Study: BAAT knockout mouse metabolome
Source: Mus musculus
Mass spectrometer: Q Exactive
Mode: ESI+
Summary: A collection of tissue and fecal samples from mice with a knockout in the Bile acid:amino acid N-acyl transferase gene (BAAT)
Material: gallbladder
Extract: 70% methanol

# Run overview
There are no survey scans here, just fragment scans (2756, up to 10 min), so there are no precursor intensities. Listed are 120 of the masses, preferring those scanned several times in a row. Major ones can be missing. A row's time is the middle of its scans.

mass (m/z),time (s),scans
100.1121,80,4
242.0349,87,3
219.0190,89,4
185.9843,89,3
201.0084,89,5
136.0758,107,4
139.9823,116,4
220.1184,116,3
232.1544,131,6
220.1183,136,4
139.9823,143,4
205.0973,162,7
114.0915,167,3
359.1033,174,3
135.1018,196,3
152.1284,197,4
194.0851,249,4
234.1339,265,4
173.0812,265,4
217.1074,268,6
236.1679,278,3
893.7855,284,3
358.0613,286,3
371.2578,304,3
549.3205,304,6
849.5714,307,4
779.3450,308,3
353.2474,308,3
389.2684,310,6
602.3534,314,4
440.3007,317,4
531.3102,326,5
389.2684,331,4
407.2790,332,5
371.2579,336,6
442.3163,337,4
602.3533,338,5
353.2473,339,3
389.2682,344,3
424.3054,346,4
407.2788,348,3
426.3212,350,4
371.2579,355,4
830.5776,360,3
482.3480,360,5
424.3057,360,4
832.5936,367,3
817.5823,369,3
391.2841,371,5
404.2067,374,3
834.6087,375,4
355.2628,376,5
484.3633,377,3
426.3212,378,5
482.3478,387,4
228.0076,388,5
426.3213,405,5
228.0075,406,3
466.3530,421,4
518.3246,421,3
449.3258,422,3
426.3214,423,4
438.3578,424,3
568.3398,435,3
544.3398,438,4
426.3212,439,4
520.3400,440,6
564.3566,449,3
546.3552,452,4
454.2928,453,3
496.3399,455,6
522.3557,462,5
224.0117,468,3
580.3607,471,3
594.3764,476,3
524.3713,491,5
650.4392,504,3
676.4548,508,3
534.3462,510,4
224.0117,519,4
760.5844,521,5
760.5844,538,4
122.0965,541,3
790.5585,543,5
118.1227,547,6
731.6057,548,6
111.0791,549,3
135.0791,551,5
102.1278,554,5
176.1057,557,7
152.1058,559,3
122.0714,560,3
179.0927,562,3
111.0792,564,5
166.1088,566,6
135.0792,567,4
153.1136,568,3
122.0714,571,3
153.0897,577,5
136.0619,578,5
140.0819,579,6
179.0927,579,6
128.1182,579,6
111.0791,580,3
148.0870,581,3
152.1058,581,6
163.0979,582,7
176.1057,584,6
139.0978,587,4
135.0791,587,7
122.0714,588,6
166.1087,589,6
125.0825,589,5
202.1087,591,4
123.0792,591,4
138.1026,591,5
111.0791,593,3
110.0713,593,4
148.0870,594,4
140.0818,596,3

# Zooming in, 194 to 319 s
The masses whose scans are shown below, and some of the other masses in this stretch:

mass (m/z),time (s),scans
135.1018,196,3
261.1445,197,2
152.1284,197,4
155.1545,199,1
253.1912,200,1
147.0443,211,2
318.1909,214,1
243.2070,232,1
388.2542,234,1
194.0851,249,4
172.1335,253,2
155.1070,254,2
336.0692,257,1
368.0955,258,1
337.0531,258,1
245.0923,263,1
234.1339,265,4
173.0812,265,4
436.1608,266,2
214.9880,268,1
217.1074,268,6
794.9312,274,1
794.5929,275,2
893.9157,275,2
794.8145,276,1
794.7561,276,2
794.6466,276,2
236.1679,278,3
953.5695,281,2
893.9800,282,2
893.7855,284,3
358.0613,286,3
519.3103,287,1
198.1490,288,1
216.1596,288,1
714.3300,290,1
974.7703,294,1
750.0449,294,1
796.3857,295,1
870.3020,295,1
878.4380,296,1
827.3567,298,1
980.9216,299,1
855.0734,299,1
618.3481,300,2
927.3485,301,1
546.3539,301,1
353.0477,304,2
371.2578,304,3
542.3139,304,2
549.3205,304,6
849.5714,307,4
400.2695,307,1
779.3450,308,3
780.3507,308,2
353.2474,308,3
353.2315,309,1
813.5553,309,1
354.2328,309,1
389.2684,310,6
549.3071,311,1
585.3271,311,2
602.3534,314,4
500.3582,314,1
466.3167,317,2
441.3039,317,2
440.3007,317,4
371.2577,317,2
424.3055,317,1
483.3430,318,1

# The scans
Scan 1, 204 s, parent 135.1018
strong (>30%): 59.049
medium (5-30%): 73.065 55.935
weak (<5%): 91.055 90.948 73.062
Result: Likely formula C6H14O3 ([M+H]+, ion C6H15O3+). Estimated probability 0.97. Class: Organooxygen compounds.
Candidates for C6H14O3 [M+H]+, with the chance of each:
- Diglyme, COCCOCCOC, p=0.44
- poly(propylene glycol) macromolecule, CC(O)COC(C)CO, p=0.04
- none of these, p=0.52

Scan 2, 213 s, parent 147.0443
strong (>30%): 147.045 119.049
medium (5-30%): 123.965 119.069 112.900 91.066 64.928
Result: Composition C9H7O2+; not identified further. May be an in-source fragment. Estimated probability 1.00.

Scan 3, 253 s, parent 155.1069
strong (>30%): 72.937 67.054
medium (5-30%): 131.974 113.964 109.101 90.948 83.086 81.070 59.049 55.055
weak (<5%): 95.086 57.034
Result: Likely formula C9H14O2 ([M+H]+, ion C9H15O2+). Estimated probability 0.91.

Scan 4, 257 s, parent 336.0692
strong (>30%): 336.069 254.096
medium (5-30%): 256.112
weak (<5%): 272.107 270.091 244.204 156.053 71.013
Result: Ion formula probably C19H14NO3S+. Estimated probability 0.74.

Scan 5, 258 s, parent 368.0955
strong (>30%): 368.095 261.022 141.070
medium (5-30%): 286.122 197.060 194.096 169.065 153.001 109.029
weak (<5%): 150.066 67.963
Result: Composition C20H18NO4S+; not identified further. Estimated probability 0.95.

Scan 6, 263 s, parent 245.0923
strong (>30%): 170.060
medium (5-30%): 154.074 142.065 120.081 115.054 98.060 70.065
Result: Likely formula C13H12N2O3 ([M+H]+, ion C13H13N2O3+). Estimated probability 0.96. Class: Carboxylic acids and derivatives.
Candidates for C13H12N2O3 [M+H]+, with the chance of each:
- 2-[3-(1H-indol-2-yl)prop-2-enoylamino]acetic acid, O=C(O)CNC(=O)C=Cc1cc2ccccc2[nH]1, p=0.18
- Indolyl-3-acryloylglycine, O=C(O)CNC(=O)C=Cc1c[nH]c2ccccc12, p=0.08
- 2-[(5-phenyl-1H-pyrrole-2-carbonyl)amino]acetic acid, O=C(O)CNC(=O)c1ccc(-c2ccccc2)[nH]1, p=0.03
- none of these, p=0.71

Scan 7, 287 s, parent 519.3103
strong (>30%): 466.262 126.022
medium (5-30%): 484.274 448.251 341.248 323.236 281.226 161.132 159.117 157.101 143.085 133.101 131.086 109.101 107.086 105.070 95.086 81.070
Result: Likely formula C25H43NO7S ([M+NH4]+, ion C25H47N2O7S+). Estimated probability 0.96. Class: Steroids and steroid derivatives.
Candidates for C25H43NO7S [M+NH4]+, with the chance of each:
- CC(CC(=O)NCCS(=O)(=O)O)C1CCC2C3C(O)CC4CC(O)CCC4(C)C3CC(O)C12C, p=0.16
- CC(CC(=O)NCCS(=O)(=O)O)C1CCC2C3C(O)C(O)C4CC(O)CCC4(C)C3CCC12C (in silico), p=0.12
- CC12CCC(O)CC1CC(O)C1C2CC(O)C2(C)C(CCCC(=O)NCCS(=O)(=O)O)CCC12, p=0.04
- none of these, p=0.68

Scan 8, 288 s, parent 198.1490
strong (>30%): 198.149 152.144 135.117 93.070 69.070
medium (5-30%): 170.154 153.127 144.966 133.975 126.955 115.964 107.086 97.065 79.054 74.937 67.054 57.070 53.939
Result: Composition C11H20NO2+; not identified further. Estimated probability 1.00.
Candidates, with the chance of each:
- azacyclododecane-2,12-dione, O=C1CCCCCCCCCC(=O)N1 as [M+H]+, p=0.09
- 11-amino-11-oxoundecanoic acid, NC(=O)CCCCCCCCCC(=O)O as [M+H-H2O]+ (in silico), p=0.03
- none of these, p=0.88

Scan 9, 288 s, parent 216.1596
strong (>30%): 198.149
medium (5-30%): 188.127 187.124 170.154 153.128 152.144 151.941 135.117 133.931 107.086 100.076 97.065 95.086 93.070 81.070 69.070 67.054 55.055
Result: Likely formula C11H21NO3 ([M+H]+, ion C11H22NO3+). Estimated probability 0.97.
Candidates for C11H21NO3 [M+H]+, with the chance of each:
- 11-amino-11-oxoundecanoic acid, NC(=O)CCCCCCCCCC(=O)O (in silico), p=0.12
- none of these, p=0.88

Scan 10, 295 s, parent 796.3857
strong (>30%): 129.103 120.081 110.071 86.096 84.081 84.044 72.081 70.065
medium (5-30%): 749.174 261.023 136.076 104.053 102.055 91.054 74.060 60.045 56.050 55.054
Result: By mass alone: 110.071 C5H8N3+, 86.096 C5H12N+, 84.081 C5H10N+, 72.081 C4H10N+, 70.065 C4H8N+.

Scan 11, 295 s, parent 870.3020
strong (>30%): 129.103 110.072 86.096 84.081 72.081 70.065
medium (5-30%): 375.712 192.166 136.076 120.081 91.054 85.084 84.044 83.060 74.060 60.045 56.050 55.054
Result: By mass alone: 129.103 C6H13N2O+, 86.096 C5H12N+, 84.081 C5H10N+, 72.081 C4H10N+, 70.065 C4H8N+.

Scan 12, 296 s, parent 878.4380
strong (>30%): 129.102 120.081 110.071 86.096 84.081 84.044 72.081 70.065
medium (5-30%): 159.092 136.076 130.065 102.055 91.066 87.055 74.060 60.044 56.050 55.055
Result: By mass alone: 120.081 C8H10N+, 86.096 C5H12N+, 84.081 C5H10N+, 84.044 C4H6NO+, 70.065 C4H8N+.

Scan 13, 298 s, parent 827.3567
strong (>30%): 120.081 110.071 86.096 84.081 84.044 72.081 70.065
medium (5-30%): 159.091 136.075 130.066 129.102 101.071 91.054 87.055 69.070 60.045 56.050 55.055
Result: By mass alone: 86.096 C5H12N+, 84.081 C5H10N+, 84.044 C4H6NO+, 72.081 C4H10N+, 70.065 C4H8N+.

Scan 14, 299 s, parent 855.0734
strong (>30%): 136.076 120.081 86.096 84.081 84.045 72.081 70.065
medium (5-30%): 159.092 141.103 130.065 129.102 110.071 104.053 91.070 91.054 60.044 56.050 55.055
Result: By mass alone: 120.081 C8H10N+, 86.096 C5H12N+, 84.081 C5H10N+, 72.081 C4H10N+, 70.065 C4H8N+.

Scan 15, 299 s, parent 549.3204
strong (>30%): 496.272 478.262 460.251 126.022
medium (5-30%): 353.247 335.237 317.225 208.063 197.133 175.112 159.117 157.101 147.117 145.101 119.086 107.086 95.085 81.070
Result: Likely formula C26H45NO8S ([M+NH4]+, ion C26H49N2O8S+). Estimated probability 0.85. Class: Steroids and steroid derivatives.
Candidates for C26H45NO8S [M+NH4]+, with the chance of each:
- CC(CCC(=O)NCCS(=O)(=O)O)C1CCC2(O)C3C(O)CC4CC(O)CC(O)C4(C)C3CCC12C, p=0.07
- CC(CCC(=O)NCCS(=O)(=O)O)C1CCC2C3C(O)CC4C(O)C(O)CCC4(C)C3CC(O)C12C, p=0.04
- none of these, p=0.89

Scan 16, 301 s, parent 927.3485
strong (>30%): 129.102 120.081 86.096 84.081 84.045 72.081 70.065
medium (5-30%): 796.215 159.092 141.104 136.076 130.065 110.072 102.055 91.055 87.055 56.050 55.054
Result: By mass alone: 120.081 C8H10N+, 86.096 C5H12N+, 84.081 C5H10N+, 72.081 C4H10N+, 70.065 C4H8N+.

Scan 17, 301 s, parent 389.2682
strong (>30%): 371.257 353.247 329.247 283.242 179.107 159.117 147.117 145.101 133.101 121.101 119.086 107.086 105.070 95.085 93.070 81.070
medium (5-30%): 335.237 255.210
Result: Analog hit: 9-acetyl-17-hydroxy-10,14-dimethyl-20-oxahexacyclo[11.9.0.0<2,10>.0<4,9>.0<14, 19>.0<19,21>]docosane | CC(=O)C12CCCCC1CC1C3CC4OC45CC(O)CCC5(C)C3CCC12C | [M+H]+ | delta +1.9793 | +O -CH2. Likely C24H36O4, observed as [M+H]+. The link is tentative.

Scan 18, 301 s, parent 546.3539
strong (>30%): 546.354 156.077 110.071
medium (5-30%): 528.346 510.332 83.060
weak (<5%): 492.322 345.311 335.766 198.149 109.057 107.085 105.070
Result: Likely formula C30H47N3O6 ([M+H]+, ion C30H48N3O6+). Estimated probability 0.99. Class: Steroids and steroid derivatives.
Candidates for C30H47N3O6 [M+H]+, with the chance of each:
- His-CA, CC(CCC(=O)NC(Cc1cnc[nH]1)C(=O)O)C1CCC2C3C(O)CC4CC(O)CCC4(C)C3CC(O)C12C, p=0.14
- His-bMCA, CC(CCC(=O)NC(Cc1cnc[nH]1)C(=O)O)C1CCC2C3C(O)C(O)C4CC(O)CCC4(C)C3CCC12C (in silico), p=0.08
- none of these, p=0.78

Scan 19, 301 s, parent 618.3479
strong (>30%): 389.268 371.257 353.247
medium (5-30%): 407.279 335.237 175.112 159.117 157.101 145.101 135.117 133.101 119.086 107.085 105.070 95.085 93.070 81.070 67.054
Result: Likely formula C30H48O12 ([M+NH4]+, ion C30H52NO12+). Estimated probability 0.97. Class: Steroids and steroid derivatives.

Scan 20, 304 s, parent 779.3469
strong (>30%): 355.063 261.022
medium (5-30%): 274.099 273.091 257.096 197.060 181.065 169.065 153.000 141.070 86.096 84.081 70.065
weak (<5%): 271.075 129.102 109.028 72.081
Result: By mass alone: 141.070 C11H9+, 86.096 C5H12N+, 84.081 C5H10N+, 70.065 C4H8N+.

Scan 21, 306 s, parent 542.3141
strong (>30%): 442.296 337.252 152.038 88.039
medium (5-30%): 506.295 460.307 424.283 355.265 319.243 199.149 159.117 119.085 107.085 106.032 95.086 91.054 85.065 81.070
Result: Likely formula C28H47NO7S ([M+H]+, ion C28H48NO7S+). Estimated probability 0.92. Class: Steroids and steroid derivatives.

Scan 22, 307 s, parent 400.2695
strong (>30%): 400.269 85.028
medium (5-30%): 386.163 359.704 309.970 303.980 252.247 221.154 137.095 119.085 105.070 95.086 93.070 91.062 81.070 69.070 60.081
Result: Fragments are those of a acylcarnitine. Mass fits CAR 14:2;O2, C21H37NO6, as [M+H]+.

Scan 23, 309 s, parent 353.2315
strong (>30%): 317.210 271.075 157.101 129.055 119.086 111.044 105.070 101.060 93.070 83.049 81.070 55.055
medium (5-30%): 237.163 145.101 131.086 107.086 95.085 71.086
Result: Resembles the [M+H]+ spectrum of a known compound (CCC=CCC(O)C=CC1C(O)CC2OC(=CCCCC(=O)O)CC21, m/z 351.2166); the precursor differs by +H2. So [M+H]+ of C20H32O5. Suggests two more hydrogens (a reduced form). The scaffold is a hypothesis.

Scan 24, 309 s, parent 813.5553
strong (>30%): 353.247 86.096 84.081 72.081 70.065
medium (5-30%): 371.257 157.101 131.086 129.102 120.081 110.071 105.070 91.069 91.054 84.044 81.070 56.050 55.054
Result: By mass alone: 110.071 C5H8N3+, 86.096 C5H12N+, 84.081 C5H10N+, 72.081 C4H10N+, 70.065 C4H8N+.

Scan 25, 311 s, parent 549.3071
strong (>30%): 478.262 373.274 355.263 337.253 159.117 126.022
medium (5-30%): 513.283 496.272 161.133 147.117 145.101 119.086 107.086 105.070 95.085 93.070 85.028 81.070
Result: Composition C30H45O9+; not identified further. Estimated probability 0.99. Class: Steroids and steroid derivatives.

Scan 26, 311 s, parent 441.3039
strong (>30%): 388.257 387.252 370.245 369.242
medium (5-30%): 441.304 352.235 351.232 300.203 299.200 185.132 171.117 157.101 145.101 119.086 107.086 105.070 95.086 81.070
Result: Likely formula C24H38O6 ([M+NH4]+, ion C24H42NO6+). Estimated probability 0.87. Class: Steroids and steroid derivatives. What was isolated is the M+1 isotope of that ion.

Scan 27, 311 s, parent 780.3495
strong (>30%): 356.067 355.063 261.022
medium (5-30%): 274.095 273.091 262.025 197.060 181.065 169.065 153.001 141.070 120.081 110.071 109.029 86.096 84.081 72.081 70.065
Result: By mass alone: 141.070 C11H9+, 86.096 C5H12N+, 84.081 C5H10N+, 72.081 C4H10N+, 70.065 C4H8N+.

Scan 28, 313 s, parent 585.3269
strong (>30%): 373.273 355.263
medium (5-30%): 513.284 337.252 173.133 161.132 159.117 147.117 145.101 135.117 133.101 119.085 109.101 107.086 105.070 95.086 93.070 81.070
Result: Composition C30H49O11+; not identified further. Estimated probability 0.99. Class: Steroids and steroid derivatives.
Candidates for C30H48O11 [M+H]+, with the chance of each:
- hyocholate 6-O-(beta-glucuronate), CC(CCC(=O)O)C1CCC2C3C(O)C(OC4OC(C(=O)O)C(O)C(O)C4O)C4CC(O)CCC4(C)C3CCC12C, p=0.08
- CC(CCC(=O)O)C1CCC2C3C(OC4OC(C(=O)O)C(O)C(O)C4O)C(O)C4CC(O)CCC4(C)C3CCC12C, p=0.06
- none of these, p=0.86

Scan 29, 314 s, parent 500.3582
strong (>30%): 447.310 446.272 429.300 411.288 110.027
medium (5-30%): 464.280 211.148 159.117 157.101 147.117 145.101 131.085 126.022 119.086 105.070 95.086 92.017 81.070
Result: Likely formula C27H46O7 ([M+NH4]+, ion C27H50NO7+). Estimated probability 0.99. Class: Steroids and steroid derivatives.
Candidates for C27H46O7 [M+NH4]+, with the chance of each:
- CC(CCC(O)C(C)C(=O)O)C1CCC2C3C(O)C(O)C4CC(O)CCC4(C)C3CC(O)C12C, p=0.28
- CC(CCC(O)C(C)C(=O)O)C1CCC2C3C(O)CC4CC(O)CC(O)C4(C)C3CC(O)C12C, p=0.14
- none of these, p=0.58

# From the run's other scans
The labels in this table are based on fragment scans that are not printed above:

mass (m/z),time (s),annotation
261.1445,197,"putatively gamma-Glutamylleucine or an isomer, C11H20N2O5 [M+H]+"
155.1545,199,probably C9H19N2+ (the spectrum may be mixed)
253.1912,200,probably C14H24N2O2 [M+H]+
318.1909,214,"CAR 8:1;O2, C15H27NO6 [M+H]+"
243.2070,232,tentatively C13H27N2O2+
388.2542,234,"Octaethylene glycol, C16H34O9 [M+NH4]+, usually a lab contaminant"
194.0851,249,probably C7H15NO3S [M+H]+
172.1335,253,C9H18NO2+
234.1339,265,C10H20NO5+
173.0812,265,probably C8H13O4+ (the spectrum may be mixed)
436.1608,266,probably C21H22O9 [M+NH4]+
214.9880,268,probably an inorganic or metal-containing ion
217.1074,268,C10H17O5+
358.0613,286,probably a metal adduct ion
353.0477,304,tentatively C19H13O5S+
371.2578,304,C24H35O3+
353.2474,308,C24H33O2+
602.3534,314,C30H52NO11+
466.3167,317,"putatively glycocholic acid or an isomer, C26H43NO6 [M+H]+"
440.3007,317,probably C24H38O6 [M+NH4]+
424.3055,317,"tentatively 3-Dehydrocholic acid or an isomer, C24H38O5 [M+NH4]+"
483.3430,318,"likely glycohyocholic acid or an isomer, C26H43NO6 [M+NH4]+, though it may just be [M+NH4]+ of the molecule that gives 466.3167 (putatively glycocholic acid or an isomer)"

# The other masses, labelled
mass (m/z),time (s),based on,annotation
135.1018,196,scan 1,probably C6H14O3 [M+H]+
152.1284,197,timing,probably [M+NH4]+ of the molecule that gives 135.1018 (C6H14O3)
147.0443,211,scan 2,C9H7O2+
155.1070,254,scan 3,probably C9H14O2 [M+H]+
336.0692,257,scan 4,tentatively C19H14NO3S+
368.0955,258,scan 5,C20H18NO4S+
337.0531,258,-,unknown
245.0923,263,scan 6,probably C13H12N2O3 [M+H]+
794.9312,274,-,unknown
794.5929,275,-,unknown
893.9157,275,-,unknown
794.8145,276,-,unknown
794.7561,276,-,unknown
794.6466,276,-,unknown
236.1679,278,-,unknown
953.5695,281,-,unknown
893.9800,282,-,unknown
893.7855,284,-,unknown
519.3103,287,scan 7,probably C25H43NO7S [M+NH4]+
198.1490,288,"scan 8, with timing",probably [M+H-H2O]+ of the molecule that gives 216.1596 (C11H21NO3)
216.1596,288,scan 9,probably C11H21NO3 [M+H]+
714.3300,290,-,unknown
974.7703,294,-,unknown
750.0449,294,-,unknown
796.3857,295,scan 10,unknown
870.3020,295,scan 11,unknown
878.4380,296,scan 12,unknown
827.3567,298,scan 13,unknown
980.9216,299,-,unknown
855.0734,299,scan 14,unknown
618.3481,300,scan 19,probably C30H48O12 [M+NH4]+
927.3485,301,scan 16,unknown
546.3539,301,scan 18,probably C30H47N3O6 [M+H]+
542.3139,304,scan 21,probably C28H47NO7S [M+H]+
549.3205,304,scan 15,probably C26H45NO8S [M+NH4]+
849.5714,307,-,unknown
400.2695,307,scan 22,"CAR 14:2;O2, C21H37NO6 [M+H]+"
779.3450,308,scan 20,unknown
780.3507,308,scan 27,unknown
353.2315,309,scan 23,probably C20H32O5 [M+H]+
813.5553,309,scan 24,unknown
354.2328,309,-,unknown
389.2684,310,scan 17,probably C24H36O4 [M+H]+
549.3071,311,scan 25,C30H45O9+
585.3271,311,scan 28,C30H49O11+
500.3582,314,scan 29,probably C27H46O7 [M+NH4]+
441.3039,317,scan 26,perhaps an isotope peak of C24H42NO6+
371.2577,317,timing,probably [M+H-2H2O]+ of the molecule that gives 424.3055 (tentatively 3-Dehydrocholic acid or an isomer)

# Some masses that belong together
- At 196 s, 2 masses probably come from one molecule, C6H14O3: 135.1018 [M+H]+ and 152.1284 [M+NH4]+.
- At 288 s, 2 masses probably come from one molecule, C11H21NO3: 216.1596 [M+H]+ and 198.1490 [M+H-H2O]+.
- At 317 s, 2 masses probably come from one molecule, tentatively 3-Dehydrocholic acid or an isomer (C24H38O5): 424.3055 [M+NH4]+ and 371.2577 [M+H-2H2O]+.